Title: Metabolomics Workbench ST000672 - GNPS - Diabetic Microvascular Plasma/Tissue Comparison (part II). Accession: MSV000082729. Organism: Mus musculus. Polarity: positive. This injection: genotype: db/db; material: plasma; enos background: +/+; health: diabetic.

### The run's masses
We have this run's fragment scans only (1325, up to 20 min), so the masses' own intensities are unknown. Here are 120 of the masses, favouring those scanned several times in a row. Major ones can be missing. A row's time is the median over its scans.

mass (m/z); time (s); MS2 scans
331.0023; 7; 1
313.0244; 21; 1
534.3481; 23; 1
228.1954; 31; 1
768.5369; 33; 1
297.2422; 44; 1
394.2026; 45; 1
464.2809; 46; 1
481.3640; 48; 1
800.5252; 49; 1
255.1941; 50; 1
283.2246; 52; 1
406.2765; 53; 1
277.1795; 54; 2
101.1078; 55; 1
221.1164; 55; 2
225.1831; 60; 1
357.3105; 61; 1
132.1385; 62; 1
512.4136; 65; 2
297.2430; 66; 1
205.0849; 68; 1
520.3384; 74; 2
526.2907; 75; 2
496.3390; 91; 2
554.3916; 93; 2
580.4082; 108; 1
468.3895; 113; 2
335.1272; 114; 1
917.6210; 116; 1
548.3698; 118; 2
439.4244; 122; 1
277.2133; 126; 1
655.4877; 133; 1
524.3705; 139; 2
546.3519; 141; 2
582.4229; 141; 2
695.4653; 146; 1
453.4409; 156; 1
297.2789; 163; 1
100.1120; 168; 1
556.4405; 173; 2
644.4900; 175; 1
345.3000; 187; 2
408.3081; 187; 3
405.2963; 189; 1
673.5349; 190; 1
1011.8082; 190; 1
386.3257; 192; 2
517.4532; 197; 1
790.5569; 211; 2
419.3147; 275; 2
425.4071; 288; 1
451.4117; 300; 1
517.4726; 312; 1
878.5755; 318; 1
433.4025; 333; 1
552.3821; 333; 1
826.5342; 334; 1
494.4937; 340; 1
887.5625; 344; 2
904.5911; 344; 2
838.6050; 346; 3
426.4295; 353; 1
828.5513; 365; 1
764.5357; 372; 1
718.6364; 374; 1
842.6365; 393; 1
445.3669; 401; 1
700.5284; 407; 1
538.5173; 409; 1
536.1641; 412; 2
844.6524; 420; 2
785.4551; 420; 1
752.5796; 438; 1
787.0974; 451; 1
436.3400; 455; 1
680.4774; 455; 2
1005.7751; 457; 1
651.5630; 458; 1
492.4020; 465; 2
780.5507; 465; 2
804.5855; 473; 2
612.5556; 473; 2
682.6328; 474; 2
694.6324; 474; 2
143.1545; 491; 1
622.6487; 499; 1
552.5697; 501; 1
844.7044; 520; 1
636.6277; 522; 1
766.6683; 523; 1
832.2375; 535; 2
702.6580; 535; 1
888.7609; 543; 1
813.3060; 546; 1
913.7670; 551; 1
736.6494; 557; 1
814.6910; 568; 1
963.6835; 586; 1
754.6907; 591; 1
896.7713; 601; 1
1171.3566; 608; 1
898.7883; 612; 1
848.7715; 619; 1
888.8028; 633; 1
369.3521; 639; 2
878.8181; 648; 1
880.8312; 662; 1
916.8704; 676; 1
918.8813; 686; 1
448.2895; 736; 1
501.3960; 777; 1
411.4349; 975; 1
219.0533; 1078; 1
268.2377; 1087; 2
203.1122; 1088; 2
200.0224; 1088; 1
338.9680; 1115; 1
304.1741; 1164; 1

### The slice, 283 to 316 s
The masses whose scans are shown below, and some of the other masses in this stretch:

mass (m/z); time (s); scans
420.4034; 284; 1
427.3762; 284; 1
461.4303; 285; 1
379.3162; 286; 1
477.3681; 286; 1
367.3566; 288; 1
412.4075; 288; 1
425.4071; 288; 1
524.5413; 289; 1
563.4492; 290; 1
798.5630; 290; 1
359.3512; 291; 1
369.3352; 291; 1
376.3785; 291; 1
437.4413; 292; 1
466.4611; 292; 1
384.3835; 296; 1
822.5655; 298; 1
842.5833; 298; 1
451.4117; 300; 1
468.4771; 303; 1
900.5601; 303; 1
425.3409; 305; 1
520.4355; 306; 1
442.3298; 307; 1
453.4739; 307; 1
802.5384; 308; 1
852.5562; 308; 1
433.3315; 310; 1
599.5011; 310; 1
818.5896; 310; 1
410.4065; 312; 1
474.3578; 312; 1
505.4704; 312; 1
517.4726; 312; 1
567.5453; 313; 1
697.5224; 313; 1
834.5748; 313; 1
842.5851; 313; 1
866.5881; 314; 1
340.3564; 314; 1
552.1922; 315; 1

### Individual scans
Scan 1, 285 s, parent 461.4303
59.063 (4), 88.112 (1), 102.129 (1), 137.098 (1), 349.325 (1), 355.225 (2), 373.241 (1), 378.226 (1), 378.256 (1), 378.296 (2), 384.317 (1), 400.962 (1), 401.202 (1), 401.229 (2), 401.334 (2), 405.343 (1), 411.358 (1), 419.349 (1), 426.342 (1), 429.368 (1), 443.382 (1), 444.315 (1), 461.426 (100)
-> By mass alone: 137.098 C9H13O+, 102.129 C6H16N+, 88.112 C5H14N+. No formula scored well. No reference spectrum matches.

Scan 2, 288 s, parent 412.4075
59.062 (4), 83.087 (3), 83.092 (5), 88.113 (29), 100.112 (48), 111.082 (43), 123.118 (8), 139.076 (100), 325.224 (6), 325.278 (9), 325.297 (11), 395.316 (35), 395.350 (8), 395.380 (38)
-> By mass alone: 123.118 C9H15+, 111.082 C7H11O+, 100.112 C6H14N+, 88.113 C5H14N+. No formula scored well. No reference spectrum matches.

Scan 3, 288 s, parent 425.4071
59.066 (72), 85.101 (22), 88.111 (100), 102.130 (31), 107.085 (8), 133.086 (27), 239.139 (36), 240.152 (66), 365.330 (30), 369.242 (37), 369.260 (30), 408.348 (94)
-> By mass alone: 88.111 C5H14N+, 85.101 C6H13+. No formula scored well. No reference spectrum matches.

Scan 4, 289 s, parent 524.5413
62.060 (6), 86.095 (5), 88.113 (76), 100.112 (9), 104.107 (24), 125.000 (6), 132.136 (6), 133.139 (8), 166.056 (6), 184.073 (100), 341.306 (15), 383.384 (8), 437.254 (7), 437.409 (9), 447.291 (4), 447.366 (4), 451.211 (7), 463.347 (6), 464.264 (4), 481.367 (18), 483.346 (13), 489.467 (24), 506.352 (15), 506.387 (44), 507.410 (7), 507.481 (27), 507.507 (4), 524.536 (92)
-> By mass alone: 104.107 C5H14NO+, 100.112 C6H14N+, 88.113 C5H14N+, 62.060 C2H8NO+. Possible markers: 104.107 (choline). No formula scored well. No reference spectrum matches.

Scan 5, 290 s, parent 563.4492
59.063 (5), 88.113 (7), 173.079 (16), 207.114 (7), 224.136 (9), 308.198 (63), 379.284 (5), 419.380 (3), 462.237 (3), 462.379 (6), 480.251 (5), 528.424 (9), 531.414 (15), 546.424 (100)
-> Best ion formula, uncertain: C32H59N4O4+.
Fragment ions: m/z 546.424 C32H56N3O4+ (NH3 lost); m/z 379.284 C23H39O4+; m/z 308.198 C16H26N3O3+; m/z 207.114 C11H15N2O2+; m/z 88.113 C5H14N+

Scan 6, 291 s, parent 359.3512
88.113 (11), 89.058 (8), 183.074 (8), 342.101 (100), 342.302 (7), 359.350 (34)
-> Ion formula C22H47O3+; adduct and structure open. This ion alone may not settle the call.

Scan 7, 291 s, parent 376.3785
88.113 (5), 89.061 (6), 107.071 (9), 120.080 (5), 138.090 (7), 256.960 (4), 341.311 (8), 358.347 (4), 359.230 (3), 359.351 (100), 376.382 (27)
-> Tentatively 2-(2-octadecoxyethoxy)ethanol, CCCCCCCCCCCCCCCCCCOCCOCCO or a related isomer (C22H46O3, [M+NH4]+). Likely class: Organooxygen compounds.
Fragment ions: m/z 376.382 C22H50NO3+ (precursor); m/z 359.351 C22H47O3+ (NH3 lost); m/z 107.071 C4H11O3+

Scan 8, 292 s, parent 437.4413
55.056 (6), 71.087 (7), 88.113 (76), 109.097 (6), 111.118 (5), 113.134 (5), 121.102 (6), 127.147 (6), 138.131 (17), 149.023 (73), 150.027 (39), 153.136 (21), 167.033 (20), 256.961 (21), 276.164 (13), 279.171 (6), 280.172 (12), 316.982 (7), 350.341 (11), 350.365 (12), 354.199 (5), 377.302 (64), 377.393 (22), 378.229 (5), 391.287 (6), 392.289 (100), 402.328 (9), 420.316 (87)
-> By mass alone: 121.102 C9H13+, 111.118 C8H15+, 88.113 C5H14N+. No formula scored well. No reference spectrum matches.

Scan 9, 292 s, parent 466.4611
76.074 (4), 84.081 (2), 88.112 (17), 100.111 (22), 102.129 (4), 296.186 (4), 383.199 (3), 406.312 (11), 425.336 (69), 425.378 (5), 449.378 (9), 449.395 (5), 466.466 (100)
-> By mass alone: 102.129 C6H16N+, 100.111 C6H14N+, 88.112 C5H14N+. No formula scored well. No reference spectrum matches.

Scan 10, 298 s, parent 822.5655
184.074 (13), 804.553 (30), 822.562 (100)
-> C46H81NO9P+; most likely C46H80NO9P as [M+H]+. No structure assigned. Likely class: Glycerophospholipids.
Fragment ions: m/z 822.562 C46H81NO9P+ (precursor); m/z 804.553 C46H79NO8P+ (H2O lost); m/z 184.074 C5H15NO4P+

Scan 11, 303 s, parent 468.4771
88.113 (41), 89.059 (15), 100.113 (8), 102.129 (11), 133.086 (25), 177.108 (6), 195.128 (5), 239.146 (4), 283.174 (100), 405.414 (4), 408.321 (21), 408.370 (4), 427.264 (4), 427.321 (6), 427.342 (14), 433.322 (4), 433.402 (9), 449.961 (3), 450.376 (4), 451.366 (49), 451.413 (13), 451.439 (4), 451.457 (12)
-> By mass alone: 102.129 C6H16N+, 100.113 C6H14N+, 89.059 C4H9O2+, 88.113 C5H14N+. No formula scored well. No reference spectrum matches.

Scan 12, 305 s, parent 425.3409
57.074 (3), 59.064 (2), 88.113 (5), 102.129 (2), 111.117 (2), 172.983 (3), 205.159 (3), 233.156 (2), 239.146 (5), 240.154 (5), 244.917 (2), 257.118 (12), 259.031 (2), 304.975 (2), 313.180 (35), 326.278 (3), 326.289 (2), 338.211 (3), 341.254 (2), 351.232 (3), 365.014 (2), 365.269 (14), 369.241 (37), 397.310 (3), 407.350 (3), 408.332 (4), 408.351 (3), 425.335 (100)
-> By mass alone: 102.129 C6H16N+, 88.113 C5H14N+. No formula scored well. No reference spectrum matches.

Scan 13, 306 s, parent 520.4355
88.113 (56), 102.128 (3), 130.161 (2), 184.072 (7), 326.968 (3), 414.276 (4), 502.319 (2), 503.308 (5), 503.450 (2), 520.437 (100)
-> By mass alone: 102.128 C6H16N+, 88.113 C5H14N+. Formula candidates: C32H58NO4+ 0.53; C29H62NO4S+ 0.23. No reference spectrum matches.

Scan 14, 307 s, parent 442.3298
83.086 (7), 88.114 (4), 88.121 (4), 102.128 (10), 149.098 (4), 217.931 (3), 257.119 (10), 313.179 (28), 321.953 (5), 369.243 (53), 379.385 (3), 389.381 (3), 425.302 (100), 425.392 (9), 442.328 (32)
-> Ion formula C28H44NO3+; adduct and structure open. A better scan would help confirm this.

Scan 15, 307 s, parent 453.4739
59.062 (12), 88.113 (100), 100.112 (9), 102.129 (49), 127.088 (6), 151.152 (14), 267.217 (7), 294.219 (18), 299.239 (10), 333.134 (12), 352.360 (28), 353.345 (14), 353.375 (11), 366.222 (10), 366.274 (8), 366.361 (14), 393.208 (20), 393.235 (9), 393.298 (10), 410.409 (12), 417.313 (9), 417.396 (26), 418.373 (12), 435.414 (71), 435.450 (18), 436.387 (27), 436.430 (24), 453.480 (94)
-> Best ion formula, uncertain: C29H61N2O+. A better scan would help confirm this.

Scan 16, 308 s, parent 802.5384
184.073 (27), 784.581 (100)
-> Best ion formula, uncertain: C46H77NO8P+.

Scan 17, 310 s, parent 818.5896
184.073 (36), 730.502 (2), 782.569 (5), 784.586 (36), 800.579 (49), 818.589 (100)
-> A weak lead: PC 36:2;O2, C44H84NO10P, [M+H]+.
Fragment ions: m/z 818.589 C44H85NO10P+ (precursor); m/z 800.579 C44H83NO9P+ (H2O lost); m/z 782.569 C44H81NO8P+ (2 H2O lost); m/z 730.502 C39H73NO9P+ (C5H12O lost); m/z 184.073 C5H15NO4P+

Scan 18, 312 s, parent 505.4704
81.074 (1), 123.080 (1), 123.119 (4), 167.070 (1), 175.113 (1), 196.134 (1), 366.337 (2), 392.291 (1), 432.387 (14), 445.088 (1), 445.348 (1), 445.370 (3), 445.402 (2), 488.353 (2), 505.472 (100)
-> Formula candidates: C32H61N2O2+ 0.35. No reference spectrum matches.

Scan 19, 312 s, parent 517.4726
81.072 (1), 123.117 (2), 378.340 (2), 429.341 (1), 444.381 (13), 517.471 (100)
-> Formula candidates: C33H61N2O2+ 0.53. The first would be C33H60N2O2 as [M+H]+. Under C33H61N2O2+: assigned product ions: 444.381 C29H50NO2+, 378.340 C24H44NO2+, 123.117 C9H15+. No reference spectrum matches.

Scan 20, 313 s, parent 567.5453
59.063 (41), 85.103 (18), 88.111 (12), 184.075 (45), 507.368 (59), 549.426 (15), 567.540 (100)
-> By mass alone: 88.111 C5H14N+, 85.103 C6H13+. No formula scored well. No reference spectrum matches.

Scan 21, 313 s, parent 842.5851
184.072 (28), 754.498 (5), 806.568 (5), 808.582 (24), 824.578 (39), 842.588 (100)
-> Mass differences fit H2O to 824.578, 2 H2O to 806.568. No formula scored well. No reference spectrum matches.

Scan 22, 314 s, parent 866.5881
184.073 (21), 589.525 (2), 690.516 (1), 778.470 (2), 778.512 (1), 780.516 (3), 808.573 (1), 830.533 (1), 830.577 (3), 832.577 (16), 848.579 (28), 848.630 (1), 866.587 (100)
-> Probably PC 40:6;O2, C48H84NO10P, as [M+H]+.
Fragment ions: m/z 866.587 C48H85NO10P+ (precursor); m/z 848.579 C48H83NO9P+ (H2O lost); m/z 780.516 C43H75NO9P+ (C5H10O lost); m/z 589.525 C38H69O4+; m/z 184.073 C5H15NO4P+

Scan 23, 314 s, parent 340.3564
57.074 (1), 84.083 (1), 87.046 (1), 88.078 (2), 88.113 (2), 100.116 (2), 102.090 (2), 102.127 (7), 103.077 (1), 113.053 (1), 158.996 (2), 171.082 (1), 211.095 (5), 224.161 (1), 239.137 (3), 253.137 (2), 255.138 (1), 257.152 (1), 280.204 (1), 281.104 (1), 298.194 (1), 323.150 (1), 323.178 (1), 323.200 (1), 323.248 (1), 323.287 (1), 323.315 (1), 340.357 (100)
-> Best ion formula, uncertain: C22H46NO+. The call may need more than this one scan.

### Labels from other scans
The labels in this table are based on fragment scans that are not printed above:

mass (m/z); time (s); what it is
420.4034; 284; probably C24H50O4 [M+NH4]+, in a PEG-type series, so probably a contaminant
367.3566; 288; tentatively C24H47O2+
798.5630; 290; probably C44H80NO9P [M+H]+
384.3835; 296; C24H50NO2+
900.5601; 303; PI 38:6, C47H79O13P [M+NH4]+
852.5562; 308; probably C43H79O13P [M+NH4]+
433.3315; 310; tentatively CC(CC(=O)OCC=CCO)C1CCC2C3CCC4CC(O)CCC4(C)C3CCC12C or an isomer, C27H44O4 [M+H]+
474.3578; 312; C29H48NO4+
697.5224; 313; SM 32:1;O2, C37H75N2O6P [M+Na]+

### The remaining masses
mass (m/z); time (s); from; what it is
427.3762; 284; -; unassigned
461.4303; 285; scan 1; unassigned
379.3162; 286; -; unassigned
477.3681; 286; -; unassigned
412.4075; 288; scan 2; unassigned
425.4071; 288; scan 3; unassigned
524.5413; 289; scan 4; unassigned
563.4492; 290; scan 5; tentatively C32H59N4O4+
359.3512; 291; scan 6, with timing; probably [M+H]+ of the molecule that gives 376.3785 (tentatively 2-(2-octadecoxyethoxy)ethanol or an isomer), usually a lab contaminant
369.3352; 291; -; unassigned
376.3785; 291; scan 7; tentatively 2-(2-octadecoxyethoxy)ethanol or an isomer, C22H46O3 [M+NH4]+, usually a lab contaminant
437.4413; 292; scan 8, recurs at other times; unassigned (perhaps background, or a peak's tail)
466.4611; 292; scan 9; unassigned
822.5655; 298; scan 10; probably C46H80NO9P [M+H]+
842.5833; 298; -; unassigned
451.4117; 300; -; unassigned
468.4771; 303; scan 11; unassigned
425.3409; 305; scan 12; unassigned
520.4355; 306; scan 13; unassigned
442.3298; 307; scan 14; probably C28H44NO3+
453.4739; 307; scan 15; tentatively C29H61N2O+
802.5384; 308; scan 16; tentatively C46H77NO8P+
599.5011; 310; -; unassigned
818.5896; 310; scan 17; tentatively PC 36:2;O2, C44H84NO10P [M+H]+
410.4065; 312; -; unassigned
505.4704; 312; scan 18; unassigned
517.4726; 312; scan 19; unassigned
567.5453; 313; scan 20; unassigned
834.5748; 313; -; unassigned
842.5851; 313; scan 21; unassigned
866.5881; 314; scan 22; likely PC 40:6;O2, C48H84NO10P [M+H]+
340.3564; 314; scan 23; tentatively C22H46NO+
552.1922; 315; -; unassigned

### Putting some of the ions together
- At 291 s, 2 masses probably come from one molecule, tentatively 2-(2-octadecoxyethoxy)ethanol or an isomer (C22H46O3), usually a lab contaminant: 376.3785 [M+NH4]+ and 359.3512 [M+H]+.